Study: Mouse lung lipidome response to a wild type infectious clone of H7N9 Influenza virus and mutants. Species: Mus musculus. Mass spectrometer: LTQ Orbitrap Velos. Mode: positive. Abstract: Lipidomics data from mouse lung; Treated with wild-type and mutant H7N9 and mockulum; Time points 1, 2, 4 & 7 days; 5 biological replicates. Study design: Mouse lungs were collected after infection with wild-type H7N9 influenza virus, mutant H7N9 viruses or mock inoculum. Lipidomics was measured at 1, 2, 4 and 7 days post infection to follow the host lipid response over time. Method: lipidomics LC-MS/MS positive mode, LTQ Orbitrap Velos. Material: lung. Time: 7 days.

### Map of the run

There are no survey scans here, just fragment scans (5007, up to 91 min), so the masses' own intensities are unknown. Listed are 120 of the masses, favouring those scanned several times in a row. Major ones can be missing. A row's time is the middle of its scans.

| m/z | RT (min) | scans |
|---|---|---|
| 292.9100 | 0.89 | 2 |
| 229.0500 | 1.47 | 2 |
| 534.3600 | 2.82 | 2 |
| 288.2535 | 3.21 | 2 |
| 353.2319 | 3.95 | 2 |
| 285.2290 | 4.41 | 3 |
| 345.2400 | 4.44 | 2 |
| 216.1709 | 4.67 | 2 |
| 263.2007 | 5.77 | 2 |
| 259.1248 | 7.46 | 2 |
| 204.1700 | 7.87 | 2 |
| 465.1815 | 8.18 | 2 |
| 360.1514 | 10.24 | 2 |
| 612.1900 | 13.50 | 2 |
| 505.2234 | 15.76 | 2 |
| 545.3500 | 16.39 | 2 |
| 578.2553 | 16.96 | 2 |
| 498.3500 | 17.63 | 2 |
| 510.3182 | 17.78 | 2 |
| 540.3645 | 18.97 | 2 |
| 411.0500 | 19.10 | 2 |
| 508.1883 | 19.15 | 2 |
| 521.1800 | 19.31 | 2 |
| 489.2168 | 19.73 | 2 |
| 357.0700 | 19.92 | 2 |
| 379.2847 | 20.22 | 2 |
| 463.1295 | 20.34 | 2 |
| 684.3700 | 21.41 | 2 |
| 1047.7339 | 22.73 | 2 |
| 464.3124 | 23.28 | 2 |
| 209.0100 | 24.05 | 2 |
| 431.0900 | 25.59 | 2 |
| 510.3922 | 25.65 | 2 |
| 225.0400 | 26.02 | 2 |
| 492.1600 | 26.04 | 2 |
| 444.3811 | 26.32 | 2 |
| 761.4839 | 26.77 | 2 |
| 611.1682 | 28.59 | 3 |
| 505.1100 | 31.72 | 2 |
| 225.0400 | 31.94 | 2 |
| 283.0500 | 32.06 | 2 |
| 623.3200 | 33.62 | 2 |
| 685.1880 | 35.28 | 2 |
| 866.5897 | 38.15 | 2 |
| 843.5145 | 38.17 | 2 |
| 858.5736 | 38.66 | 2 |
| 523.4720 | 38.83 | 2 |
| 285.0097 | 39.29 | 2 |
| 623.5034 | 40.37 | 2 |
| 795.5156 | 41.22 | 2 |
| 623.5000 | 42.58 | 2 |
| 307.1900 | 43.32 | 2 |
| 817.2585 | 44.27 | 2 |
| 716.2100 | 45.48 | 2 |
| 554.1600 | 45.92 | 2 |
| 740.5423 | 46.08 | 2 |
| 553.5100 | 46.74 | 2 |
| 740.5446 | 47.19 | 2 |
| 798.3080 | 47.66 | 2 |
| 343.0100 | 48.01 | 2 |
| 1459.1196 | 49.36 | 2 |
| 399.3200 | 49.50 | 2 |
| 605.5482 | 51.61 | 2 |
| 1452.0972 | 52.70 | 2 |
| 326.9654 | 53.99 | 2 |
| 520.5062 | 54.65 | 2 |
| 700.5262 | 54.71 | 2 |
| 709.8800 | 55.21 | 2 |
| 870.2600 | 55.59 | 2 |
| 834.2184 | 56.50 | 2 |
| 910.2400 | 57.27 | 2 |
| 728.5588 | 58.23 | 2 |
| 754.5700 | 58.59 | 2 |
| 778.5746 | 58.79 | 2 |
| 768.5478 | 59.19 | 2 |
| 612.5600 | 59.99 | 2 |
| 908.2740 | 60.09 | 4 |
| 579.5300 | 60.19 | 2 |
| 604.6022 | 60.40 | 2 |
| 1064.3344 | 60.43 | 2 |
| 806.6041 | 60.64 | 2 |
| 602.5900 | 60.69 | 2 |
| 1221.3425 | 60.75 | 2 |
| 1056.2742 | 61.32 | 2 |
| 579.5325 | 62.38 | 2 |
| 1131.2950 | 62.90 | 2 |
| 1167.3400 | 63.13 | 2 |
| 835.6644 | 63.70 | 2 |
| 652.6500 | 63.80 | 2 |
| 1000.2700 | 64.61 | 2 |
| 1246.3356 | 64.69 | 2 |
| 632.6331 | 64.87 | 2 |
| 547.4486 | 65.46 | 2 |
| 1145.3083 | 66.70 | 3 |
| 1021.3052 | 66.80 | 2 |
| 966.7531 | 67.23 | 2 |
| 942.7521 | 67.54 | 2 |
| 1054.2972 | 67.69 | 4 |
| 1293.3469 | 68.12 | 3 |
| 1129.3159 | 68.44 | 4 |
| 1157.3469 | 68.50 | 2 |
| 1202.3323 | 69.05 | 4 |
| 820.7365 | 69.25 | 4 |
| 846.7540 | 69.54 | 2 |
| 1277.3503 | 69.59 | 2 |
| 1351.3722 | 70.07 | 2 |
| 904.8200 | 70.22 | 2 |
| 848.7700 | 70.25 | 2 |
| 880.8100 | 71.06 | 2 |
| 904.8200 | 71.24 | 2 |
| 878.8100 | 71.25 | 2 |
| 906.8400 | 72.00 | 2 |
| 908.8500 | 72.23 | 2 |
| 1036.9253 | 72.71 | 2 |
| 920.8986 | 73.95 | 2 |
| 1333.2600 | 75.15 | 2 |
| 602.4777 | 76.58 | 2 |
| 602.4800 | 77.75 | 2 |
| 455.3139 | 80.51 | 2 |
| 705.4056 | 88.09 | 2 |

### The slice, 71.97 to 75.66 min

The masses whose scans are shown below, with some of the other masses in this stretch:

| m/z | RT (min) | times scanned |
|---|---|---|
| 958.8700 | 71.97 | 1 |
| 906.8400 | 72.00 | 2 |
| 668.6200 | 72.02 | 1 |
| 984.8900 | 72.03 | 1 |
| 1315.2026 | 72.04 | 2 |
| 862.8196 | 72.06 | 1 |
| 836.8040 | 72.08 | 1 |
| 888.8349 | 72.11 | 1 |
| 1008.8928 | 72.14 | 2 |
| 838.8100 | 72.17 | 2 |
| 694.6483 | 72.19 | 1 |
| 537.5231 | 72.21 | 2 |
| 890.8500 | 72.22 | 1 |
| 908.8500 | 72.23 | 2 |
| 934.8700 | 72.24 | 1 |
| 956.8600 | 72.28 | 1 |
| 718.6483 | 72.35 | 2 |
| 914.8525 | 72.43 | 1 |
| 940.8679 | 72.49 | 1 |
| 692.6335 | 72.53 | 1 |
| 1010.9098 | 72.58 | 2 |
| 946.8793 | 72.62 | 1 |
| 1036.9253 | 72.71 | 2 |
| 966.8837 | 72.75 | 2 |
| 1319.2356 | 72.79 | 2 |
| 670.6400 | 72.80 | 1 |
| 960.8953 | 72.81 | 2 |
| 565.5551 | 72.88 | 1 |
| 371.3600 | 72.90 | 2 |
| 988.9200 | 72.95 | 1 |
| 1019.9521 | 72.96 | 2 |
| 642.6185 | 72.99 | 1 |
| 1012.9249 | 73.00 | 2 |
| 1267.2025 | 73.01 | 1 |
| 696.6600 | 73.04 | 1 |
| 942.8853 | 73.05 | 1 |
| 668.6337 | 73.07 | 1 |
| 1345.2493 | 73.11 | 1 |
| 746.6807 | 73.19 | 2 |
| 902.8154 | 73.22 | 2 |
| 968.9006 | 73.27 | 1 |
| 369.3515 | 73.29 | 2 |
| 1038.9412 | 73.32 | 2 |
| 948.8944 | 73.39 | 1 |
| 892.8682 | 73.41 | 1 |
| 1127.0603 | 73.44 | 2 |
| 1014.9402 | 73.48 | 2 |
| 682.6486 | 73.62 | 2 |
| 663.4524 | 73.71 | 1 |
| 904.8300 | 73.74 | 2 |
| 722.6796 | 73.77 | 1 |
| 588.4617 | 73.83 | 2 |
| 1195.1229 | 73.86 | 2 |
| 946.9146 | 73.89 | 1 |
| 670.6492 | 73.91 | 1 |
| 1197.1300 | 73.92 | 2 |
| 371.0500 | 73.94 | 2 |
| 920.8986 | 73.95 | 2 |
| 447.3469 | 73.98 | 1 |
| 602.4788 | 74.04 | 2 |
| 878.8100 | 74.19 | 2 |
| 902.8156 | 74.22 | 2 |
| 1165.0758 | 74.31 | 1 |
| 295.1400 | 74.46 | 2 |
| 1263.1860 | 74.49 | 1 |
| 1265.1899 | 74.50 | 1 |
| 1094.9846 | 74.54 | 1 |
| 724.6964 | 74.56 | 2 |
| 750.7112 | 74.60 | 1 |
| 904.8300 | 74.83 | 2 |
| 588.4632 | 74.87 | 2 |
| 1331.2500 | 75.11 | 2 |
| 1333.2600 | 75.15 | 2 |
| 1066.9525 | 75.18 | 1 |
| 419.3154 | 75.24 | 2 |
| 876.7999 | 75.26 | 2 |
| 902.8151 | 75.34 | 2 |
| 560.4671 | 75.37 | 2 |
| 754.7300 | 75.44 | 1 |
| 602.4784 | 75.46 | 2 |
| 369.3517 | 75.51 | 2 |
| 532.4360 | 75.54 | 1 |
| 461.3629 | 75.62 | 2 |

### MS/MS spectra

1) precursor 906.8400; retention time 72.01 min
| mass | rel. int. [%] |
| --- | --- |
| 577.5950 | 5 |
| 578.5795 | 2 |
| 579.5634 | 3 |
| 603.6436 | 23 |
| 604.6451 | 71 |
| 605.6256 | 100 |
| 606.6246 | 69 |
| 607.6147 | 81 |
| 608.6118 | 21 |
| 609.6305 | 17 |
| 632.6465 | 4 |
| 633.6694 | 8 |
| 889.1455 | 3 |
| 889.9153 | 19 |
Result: Best ion formula, uncertain: C57H110NO6+. What was isolated is the M+2 isotope of that ion.

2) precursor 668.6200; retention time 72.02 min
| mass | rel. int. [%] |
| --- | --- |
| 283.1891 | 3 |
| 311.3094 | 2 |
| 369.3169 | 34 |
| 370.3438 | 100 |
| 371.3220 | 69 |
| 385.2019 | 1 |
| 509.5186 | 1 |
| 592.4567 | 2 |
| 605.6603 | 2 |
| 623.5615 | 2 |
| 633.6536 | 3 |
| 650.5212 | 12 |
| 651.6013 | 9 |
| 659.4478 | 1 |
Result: Best ion formula, uncertain: C41H82NO5+. This scan alone may not settle the call. Much of the strong signal is not assigned to this ion.

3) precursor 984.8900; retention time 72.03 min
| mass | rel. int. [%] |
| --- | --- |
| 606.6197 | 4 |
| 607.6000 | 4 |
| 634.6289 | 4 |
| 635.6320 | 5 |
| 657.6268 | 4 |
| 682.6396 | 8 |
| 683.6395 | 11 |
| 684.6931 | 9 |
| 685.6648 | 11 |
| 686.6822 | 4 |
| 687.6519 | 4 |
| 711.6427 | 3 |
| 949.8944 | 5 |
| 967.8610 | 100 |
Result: Best ion formula, uncertain: C63H118NO6+. This scan alone may not settle the call.

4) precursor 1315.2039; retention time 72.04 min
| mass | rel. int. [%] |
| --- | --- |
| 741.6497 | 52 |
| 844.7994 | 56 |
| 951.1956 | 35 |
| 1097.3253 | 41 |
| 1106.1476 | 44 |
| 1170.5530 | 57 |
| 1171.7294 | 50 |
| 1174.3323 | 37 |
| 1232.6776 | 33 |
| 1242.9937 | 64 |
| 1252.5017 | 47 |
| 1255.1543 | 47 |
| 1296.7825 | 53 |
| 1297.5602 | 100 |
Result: Best ion formula, uncertain: C90H156NO4+. Another ion of the same compound would help confirm this.

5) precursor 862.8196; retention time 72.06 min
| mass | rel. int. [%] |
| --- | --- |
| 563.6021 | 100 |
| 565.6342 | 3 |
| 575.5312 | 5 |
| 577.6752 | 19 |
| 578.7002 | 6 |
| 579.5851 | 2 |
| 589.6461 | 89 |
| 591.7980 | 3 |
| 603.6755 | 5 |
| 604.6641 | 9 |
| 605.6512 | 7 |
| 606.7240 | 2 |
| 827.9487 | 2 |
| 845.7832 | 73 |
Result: Composition C55H108NO5+; not identified further. This scan alone may not settle the call.

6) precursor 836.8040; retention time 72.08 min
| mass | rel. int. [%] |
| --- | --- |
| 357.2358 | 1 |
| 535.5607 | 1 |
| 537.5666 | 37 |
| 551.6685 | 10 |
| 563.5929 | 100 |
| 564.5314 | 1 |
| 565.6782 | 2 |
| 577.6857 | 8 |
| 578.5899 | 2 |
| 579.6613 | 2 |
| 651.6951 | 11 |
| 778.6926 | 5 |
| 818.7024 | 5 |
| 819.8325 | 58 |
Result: Best ion formula, uncertain: C53H106NO5+.

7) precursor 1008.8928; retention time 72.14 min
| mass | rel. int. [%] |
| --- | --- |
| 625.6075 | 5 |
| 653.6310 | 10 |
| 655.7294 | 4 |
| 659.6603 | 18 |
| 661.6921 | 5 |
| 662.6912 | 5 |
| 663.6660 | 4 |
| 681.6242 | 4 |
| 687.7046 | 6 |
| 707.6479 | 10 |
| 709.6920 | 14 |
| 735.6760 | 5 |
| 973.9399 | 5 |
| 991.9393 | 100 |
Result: Best ion formula, uncertain: C65H118NO6+. This scan alone may not settle the call. Much of the strong signal is not assigned to this ion.

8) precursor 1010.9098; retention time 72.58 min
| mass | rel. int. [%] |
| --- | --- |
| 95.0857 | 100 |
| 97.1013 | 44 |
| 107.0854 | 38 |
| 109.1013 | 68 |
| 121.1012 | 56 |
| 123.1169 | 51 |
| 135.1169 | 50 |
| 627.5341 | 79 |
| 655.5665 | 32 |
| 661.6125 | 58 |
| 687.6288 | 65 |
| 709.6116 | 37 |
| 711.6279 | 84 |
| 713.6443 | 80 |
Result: Lipid: TG 62:5 (C65H116O6, [M+NH4]+).
Peak assignments:
713.6443 = C47H85O4+
711.6279 = C47H83O4+
709.6116 = C47H81O4+
687.6288 = C45H83O4+
661.6125 = C43H81O4+
655.5665 = C43H75O4+
627.5341 = C41H71O4+
135.1169 = C10H15+
123.1169 = C9H15+
121.1012 = C9H13+
109.1013 = C8H13+
107.0854 = C8H11+
97.1013 = C7H13+
95.0857 = C7H11+

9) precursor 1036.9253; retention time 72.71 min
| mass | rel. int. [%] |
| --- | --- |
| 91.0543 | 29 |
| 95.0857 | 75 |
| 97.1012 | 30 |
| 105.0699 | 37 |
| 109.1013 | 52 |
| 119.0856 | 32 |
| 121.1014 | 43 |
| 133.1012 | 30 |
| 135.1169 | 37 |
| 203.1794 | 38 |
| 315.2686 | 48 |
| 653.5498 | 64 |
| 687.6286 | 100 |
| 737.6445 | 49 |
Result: Likely formula C67H118O6 ([M+NH4]+, ion C67H122NO6+). Estimated probability 0.96. Class: Glycerolipids.
Peak assignments:
737.6445 = C49H85O4+
687.6286 = C45H83O4+
653.5498 = C43H73O4+
315.2686 = C22H35O+
203.1794 = C15H23+
135.1169 = C10H15+
133.1012 = C10H13+
121.1014 = C9H13+
119.0856 = C9H11+
109.1013 = C8H13+
105.0699 = C8H9+
97.1012 = C7H13+
95.0857 = C7H11+
91.0543 = C7H7+

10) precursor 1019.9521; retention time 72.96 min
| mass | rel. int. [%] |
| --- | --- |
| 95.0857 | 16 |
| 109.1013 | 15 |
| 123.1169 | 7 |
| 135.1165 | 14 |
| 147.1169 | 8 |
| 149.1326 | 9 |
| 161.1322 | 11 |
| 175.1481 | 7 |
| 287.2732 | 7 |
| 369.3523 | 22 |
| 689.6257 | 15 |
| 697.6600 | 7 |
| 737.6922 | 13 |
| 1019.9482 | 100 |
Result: Fragments with one fitting formula: 161.1322 C12H17+, 149.1326 C11H17+, 147.1169 C11H15+, 135.1165 C10H15+, 123.1169 C9H15+, 109.1013 C8H13+, 95.0857 C7H11+. No formula scored well. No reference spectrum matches.

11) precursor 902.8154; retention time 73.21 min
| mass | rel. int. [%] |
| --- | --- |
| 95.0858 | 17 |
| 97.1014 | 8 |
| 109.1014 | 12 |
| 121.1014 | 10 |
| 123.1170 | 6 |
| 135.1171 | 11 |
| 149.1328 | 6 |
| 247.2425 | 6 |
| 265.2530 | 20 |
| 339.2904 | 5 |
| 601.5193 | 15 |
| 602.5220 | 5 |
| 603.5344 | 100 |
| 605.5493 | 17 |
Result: [M+NH4]+ of TG 54:3, C57H104O6 (rule-based lipid annotation). Only the total of carbons and double bonds is known.
Peak assignments:
605.5493 = C39H73O4+
603.5344 = C39H71O4+
601.5193 = C39H69O4+
339.2904 = C21H39O3+
265.2530 = C18H33O+
247.2425 = C18H31+
149.1328 = C11H17+
135.1171 = C10H15+
123.1170 = C9H15+
121.1014 = C9H13+
109.1014 = C8H13+
97.1014 = C7H13+
95.0858 = C7H11+

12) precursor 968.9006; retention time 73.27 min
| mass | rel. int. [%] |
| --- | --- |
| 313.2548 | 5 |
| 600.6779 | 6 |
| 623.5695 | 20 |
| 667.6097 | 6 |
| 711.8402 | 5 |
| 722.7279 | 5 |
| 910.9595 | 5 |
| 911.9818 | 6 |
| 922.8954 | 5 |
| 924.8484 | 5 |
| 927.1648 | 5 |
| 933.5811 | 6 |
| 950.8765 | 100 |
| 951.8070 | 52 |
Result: Best ion formula, uncertain: C63H118NO5+.

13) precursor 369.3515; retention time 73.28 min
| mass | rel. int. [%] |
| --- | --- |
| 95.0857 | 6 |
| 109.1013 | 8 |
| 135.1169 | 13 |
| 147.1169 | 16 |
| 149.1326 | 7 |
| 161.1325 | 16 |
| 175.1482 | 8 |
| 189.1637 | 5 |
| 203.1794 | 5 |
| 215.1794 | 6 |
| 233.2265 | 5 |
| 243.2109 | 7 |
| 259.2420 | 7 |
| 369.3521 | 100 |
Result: Composition C27H45+; not identified further. Estimated probability 1.00. Class: Steroids and steroid derivatives.
Peak assignments:
369.3521 = precursor
259.2420 = C19H31+ (C8H14 lost)
243.2109 = C18H27+ (C9H18 lost)
233.2265 = C17H29+ (C10H16 lost)
215.1794 = C16H23+ (C11H22 lost)
203.1794 = C15H23+ (C12H22 lost)
189.1637 = C14H21+ (C13H24 lost)
175.1482 = C13H19+ (C14H26 lost)
161.1325 = C12H17+
149.1326 = C11H17+
147.1169 = C11H15+
135.1169 = C10H15+
109.1013 = C8H13+
95.0857 = C7H11+

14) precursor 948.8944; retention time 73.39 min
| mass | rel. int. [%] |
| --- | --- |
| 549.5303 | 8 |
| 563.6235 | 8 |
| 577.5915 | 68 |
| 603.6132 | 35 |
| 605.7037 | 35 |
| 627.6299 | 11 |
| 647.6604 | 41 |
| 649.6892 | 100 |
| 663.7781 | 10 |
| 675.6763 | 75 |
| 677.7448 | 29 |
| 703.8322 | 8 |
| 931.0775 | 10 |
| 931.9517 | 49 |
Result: Composition C60H118NO6+; not identified further. Estimated probability 0.94.
Peak assignments:
649.6892 = C44H89O2+
627.6299 = C40H83O4+
577.5915 = C39H77O2+

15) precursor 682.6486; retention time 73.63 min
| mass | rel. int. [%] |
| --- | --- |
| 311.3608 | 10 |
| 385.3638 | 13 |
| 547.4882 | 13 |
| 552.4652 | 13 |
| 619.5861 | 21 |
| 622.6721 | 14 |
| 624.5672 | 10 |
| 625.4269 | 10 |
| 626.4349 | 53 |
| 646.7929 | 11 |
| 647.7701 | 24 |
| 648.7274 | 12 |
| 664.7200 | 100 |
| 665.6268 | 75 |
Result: Best ion formula, uncertain: C46H84NO2+.

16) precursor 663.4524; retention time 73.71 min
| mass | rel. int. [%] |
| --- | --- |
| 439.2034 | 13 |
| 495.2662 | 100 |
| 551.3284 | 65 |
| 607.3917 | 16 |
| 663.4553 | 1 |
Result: Likely Tris(2,4-di-tert-butylphenyl)phosphate, CC(C)(C)c1ccc(OP(=O)(Oc2ccc(C(C)(C)C)cc2C(C)(C)C)Oc2ccc(C(C)(C)C)cc2C(C)(C)C)c(C(C)(C)C)c1 (C42H63O4P, [M+H]+). Estimated probability 0.80. Class: Organic phosphoric acids and derivatives.
Peak assignments:
663.4553 = precursor
607.3917 = C38H56O4P+ (C4H8 lost)
551.3284 = C34H48O4P+ (C8H16 lost)
495.2662 = C30H40O4P+ (C12H24 lost)
439.2034 = C26H32O4P+
Ranked candidates for C42H63O4P [M+H]+:
Tris(2,4-di-tert-butylphenyl)phosphate, CC(C)(C)c1ccc(OP(=O)(Oc2ccc(C(C)(C)C)cc2C(C)(C)C)Oc2ccc(C(C)(C)C)cc2C(C)(C)C)c(C(C)(C)C)c1 (0.80)
tris(3,5-ditert-butylphenyl) phosphate, CC(C)(C)c1cc(OP(=O)(Oc2cc(C(C)(C)C)cc(C(C)(C)C)c2)Oc2cc(C(C)(C)C)cc(C(C)(C)C)c2)cc(C(C)(C)C)c1 (0.04)
not listed (0.16)

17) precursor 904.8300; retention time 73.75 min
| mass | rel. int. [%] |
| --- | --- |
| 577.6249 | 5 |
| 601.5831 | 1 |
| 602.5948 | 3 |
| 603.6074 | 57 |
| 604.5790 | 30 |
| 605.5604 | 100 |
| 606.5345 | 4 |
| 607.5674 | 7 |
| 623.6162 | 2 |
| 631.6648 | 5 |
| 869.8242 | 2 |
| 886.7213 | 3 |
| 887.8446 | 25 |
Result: Best ion formula, uncertain: C57H110NO6+. This scan alone may not settle the call.

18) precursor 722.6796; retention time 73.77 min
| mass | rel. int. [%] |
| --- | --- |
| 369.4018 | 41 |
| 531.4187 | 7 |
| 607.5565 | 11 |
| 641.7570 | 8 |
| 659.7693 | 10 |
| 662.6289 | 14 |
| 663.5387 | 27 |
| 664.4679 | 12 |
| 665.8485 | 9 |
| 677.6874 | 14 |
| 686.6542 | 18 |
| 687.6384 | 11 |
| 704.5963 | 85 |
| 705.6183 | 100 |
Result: Best ion formula, uncertain: C49H88NO2+. This scan alone may not settle the call. Much of the strong signal is not assigned to this ion.

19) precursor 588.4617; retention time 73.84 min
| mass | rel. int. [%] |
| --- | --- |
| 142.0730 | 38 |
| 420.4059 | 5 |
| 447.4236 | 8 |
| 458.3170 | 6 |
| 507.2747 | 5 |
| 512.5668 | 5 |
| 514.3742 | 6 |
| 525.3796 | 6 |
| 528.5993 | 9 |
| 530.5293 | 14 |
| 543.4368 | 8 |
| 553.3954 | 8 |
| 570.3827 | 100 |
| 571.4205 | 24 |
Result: Best ion formula, uncertain: C36H62NO5+. This scan alone may not settle the call.

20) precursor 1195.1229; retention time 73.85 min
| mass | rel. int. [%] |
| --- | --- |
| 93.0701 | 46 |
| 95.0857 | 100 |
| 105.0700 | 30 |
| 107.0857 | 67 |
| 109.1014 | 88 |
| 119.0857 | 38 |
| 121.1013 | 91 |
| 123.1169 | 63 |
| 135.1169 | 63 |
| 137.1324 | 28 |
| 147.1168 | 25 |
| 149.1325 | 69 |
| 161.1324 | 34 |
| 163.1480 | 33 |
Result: Fragments with one fitting formula: 163.1480 C12H19+, 161.1324 C12H17+, 149.1325 C11H17+, 147.1168 C11H15+, 137.1324 C10H17+, 135.1169 C10H15+, 123.1169 C9H15+, 121.1013 C9H13+, 119.0857 C9H11+, 109.1014 C8H13+, 107.0857 C8H11+, 105.0700 C8H9+, 95.0857 C7H11+, 93.0701 C7H9+. No formula scored well. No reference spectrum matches.

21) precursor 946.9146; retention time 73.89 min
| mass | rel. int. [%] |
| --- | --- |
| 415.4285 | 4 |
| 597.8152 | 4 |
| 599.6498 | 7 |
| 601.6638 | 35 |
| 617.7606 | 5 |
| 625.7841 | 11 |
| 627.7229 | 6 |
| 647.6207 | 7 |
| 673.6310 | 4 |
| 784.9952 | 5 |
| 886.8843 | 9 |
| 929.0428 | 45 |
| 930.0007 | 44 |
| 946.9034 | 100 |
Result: Best ion formula, uncertain: C61H120NO5+. This scan alone may not settle the call.

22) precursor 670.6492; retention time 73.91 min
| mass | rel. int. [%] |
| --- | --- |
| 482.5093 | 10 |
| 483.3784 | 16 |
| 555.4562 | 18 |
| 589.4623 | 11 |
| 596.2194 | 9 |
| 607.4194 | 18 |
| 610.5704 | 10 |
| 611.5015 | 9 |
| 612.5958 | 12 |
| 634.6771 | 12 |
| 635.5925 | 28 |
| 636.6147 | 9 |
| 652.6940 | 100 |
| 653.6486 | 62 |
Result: Best ion formula, uncertain: C45H84NO2+.

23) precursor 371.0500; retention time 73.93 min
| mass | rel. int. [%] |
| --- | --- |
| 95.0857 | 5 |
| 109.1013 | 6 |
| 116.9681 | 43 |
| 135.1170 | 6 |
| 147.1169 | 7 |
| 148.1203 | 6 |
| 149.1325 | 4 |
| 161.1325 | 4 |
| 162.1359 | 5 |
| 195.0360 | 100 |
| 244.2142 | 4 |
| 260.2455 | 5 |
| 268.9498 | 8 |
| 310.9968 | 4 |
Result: Fragments with one fitting formula: 147.1169 C11H15+, 135.1170 C10H15+, 109.1013 C8H13+, 95.0857 C7H11+. No formula scored well. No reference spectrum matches.

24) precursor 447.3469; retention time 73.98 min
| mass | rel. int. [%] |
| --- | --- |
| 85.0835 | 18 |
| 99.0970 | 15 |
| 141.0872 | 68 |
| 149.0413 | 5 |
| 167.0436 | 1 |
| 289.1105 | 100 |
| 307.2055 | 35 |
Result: Best ion formula, uncertain: C28H47O4+. Much of the strong signal is not assigned to this ion.

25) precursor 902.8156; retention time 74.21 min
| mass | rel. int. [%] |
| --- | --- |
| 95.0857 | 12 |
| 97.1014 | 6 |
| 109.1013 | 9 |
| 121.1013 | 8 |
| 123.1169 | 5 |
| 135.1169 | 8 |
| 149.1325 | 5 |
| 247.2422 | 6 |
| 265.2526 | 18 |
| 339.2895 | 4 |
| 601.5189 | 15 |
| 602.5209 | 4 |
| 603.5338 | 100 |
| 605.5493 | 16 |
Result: triacylglycerol; TG 54:3; C57H104O6; [M+NH4]+.
Peak assignments:
605.5493 = C39H73O4+
603.5338 = C39H71O4+
601.5189 = C39H69O4+
339.2895 = C21H39O3+
265.2526 = C18H33O+
247.2422 = C18H31+
149.1325 = C11H17+
135.1169 = C10H15+
123.1169 = C9H15+
121.1013 = C9H13+
109.1013 = C8H13+
97.1014 = C7H13+
95.0857 = C7H11+

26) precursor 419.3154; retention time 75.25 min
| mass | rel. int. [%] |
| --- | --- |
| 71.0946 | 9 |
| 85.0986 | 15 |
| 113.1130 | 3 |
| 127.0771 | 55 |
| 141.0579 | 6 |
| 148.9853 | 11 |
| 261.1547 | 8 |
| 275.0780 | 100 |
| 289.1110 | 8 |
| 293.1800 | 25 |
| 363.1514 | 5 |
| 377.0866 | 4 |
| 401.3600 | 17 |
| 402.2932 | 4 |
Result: Composition C26H43O4+; not identified further. This scan alone may not settle the call. Much of the strong signal is not assigned to this ion.

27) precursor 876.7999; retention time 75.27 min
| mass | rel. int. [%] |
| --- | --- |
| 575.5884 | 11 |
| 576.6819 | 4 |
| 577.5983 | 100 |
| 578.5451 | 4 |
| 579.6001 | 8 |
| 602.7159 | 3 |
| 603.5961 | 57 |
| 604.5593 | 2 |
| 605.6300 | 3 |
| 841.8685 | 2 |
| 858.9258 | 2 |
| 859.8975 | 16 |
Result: Composition C55H106NO6+; not identified further. This scan alone may not settle the call.

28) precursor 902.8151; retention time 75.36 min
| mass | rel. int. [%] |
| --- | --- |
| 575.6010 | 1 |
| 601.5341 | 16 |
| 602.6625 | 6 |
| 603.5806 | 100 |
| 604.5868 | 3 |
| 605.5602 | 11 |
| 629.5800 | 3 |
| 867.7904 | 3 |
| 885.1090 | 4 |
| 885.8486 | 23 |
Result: Composition C57H108NO6+; not identified further. This scan alone may not settle the call.

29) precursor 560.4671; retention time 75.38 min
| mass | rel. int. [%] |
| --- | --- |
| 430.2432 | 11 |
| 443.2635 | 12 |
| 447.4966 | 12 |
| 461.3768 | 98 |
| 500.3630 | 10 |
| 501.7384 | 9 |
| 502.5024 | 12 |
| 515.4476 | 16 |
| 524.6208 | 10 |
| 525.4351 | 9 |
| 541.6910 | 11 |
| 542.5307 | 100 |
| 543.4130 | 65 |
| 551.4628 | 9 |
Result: Composition C35H62NO4+; not identified further. This scan alone may not settle the call.

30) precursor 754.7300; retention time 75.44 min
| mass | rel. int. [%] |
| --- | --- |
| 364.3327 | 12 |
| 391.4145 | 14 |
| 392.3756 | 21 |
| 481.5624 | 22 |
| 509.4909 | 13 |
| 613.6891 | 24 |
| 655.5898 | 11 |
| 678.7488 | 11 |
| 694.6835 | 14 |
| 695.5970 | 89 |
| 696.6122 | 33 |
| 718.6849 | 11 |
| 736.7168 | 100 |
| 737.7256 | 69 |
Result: Likely the lipid Cer 47:0;O4 (C47H95NO5, [M+H]+). Estimated probability 0.72.
Peak assignments:
736.7168 = C47H94NO4+ (H2O lost)
509.4909 = C33H65O3+

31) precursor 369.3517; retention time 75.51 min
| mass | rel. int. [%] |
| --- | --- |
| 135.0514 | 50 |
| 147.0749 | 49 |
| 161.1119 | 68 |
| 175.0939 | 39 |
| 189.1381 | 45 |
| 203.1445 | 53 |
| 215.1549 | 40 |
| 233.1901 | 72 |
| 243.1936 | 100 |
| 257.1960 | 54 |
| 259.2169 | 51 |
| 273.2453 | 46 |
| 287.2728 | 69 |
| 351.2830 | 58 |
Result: Composition C27H45+; not identified further. This scan alone may not settle the call. Much of the strong signal is not assigned to this ion.

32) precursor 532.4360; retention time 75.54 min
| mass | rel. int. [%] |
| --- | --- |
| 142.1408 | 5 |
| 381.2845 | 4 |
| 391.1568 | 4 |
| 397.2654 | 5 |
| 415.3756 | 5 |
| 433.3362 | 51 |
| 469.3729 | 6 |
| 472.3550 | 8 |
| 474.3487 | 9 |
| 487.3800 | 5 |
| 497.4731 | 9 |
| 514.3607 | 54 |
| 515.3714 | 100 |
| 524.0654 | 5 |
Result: Best ion formula, uncertain: C33H58NO4+. This scan alone may not settle the call.

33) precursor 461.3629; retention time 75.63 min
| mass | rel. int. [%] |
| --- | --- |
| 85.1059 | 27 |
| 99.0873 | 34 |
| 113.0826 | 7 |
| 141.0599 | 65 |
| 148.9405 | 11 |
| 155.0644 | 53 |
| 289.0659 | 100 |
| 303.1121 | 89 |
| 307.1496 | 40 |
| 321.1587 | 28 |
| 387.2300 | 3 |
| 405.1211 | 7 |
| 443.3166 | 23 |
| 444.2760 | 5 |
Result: Composition C29H49O4+; not identified further. This scan alone may not settle the call. Much of the strong signal is not assigned to this ion.

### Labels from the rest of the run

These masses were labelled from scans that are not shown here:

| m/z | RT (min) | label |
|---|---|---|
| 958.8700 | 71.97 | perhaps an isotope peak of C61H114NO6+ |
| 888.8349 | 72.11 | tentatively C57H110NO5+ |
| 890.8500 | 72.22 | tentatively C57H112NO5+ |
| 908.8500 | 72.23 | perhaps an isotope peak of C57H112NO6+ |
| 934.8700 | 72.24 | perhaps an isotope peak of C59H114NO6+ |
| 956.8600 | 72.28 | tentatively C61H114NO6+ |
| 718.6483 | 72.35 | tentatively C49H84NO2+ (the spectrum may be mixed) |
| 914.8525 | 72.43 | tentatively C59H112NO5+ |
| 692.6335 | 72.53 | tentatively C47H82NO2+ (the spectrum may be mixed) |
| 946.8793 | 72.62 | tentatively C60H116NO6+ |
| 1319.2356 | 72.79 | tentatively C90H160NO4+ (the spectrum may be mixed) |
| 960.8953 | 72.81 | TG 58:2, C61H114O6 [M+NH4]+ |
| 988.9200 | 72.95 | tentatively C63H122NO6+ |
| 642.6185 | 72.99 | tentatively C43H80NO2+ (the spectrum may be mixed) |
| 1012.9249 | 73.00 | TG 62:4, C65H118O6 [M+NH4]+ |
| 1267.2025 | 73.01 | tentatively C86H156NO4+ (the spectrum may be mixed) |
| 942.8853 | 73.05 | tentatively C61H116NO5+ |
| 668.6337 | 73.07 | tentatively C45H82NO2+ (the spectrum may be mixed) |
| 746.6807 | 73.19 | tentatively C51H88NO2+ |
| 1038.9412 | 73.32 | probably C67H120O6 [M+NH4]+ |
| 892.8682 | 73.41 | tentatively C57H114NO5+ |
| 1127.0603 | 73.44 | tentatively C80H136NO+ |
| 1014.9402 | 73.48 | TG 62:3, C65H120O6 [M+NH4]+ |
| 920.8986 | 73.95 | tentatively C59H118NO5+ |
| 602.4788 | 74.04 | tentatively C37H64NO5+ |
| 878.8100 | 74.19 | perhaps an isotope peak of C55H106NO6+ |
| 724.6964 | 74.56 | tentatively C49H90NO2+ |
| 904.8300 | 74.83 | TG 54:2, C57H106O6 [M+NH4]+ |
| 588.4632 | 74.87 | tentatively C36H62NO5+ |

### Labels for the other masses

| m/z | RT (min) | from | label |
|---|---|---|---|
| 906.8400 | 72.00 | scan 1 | perhaps an isotope peak of C57H110NO6+ |
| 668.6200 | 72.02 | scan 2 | tentatively C41H82NO5+ (the spectrum may be mixed) |
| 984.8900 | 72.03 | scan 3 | tentatively C63H118NO6+ |
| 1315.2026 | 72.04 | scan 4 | tentatively C90H156NO4+ |
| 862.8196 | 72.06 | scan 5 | probably C55H108NO5+ |
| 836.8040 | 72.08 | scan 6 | tentatively C53H106NO5+ |
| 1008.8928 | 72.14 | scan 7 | tentatively C65H118NO6+ (the spectrum may be mixed) |
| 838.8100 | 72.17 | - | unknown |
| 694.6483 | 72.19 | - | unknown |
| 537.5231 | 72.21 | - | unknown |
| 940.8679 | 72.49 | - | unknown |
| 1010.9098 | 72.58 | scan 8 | TG 62:5, C65H116O6 [M+NH4]+ |
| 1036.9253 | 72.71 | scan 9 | probably C67H118O6 [M+NH4]+ |
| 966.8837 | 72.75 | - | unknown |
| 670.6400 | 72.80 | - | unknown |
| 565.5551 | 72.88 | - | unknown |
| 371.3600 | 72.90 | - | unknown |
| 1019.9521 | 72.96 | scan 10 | unknown |
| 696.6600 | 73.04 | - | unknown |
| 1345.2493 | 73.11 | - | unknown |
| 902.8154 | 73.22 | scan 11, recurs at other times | TG 54:3, C57H104O6 [M+NH4]+ (perhaps background, or a peak's tail) |
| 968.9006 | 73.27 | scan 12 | tentatively C63H118NO5+ |
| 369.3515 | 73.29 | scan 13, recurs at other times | C27H45+ (perhaps background, or a peak's tail) |
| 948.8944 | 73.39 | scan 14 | C60H118NO6+ |
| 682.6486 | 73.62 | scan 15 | tentatively C46H84NO2+ |
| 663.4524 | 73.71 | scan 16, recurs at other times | likely Tris(2,4-di-tert-butylphenyl)phosphate, C42H63O4P [M+H]+, usually a lab contaminant (perhaps background, or a peak's tail) |
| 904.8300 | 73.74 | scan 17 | tentatively C57H110NO6+ |
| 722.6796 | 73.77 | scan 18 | tentatively C49H88NO2+ (the spectrum may be mixed) |
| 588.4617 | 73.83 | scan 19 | tentatively C36H62NO5+ |
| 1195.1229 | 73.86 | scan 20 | unknown |
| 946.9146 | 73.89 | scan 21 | tentatively C61H120NO5+ |
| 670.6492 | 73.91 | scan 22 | tentatively C45H84NO2+ |
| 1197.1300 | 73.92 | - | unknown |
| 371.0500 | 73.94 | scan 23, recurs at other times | unknown (perhaps background, or a peak's tail) |
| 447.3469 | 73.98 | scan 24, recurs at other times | tentatively C28H47O4+ (the spectrum may be mixed) (perhaps background, or a peak's tail) |
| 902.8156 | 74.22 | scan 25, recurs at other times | TG 54:3, C57H104O6 [M+NH4]+ (perhaps background, or a peak's tail) |
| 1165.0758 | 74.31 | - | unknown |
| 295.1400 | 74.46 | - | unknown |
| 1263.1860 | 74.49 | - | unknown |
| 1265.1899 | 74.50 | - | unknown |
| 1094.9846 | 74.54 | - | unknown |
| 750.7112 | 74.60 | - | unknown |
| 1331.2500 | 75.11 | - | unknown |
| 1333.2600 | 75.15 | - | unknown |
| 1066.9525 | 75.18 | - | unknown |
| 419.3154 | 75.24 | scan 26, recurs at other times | probably C26H43O4+ (the spectrum may be mixed) (perhaps background, or a peak's tail) |
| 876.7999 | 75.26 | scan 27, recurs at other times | probably C55H106NO6+ (perhaps background, or a peak's tail) |
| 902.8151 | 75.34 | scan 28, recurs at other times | probably C57H108NO6+ (perhaps background, or a peak's tail) |
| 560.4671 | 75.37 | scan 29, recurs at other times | probably C35H62NO4+ (perhaps background, or a peak's tail) |
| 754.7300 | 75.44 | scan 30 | likely Cer 47:0;O4, C47H95NO5 [M+H]+ |
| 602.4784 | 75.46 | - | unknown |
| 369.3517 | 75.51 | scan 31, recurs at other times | probably C27H45+ (the spectrum may be mixed) (perhaps background, or a peak's tail) |
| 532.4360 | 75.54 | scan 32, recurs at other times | tentatively C33H58NO4+ (perhaps background, or a peak's tail) |
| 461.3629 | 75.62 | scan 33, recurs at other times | probably C29H49O4+ (the spectrum may be mixed) (perhaps background, or a peak's tail) |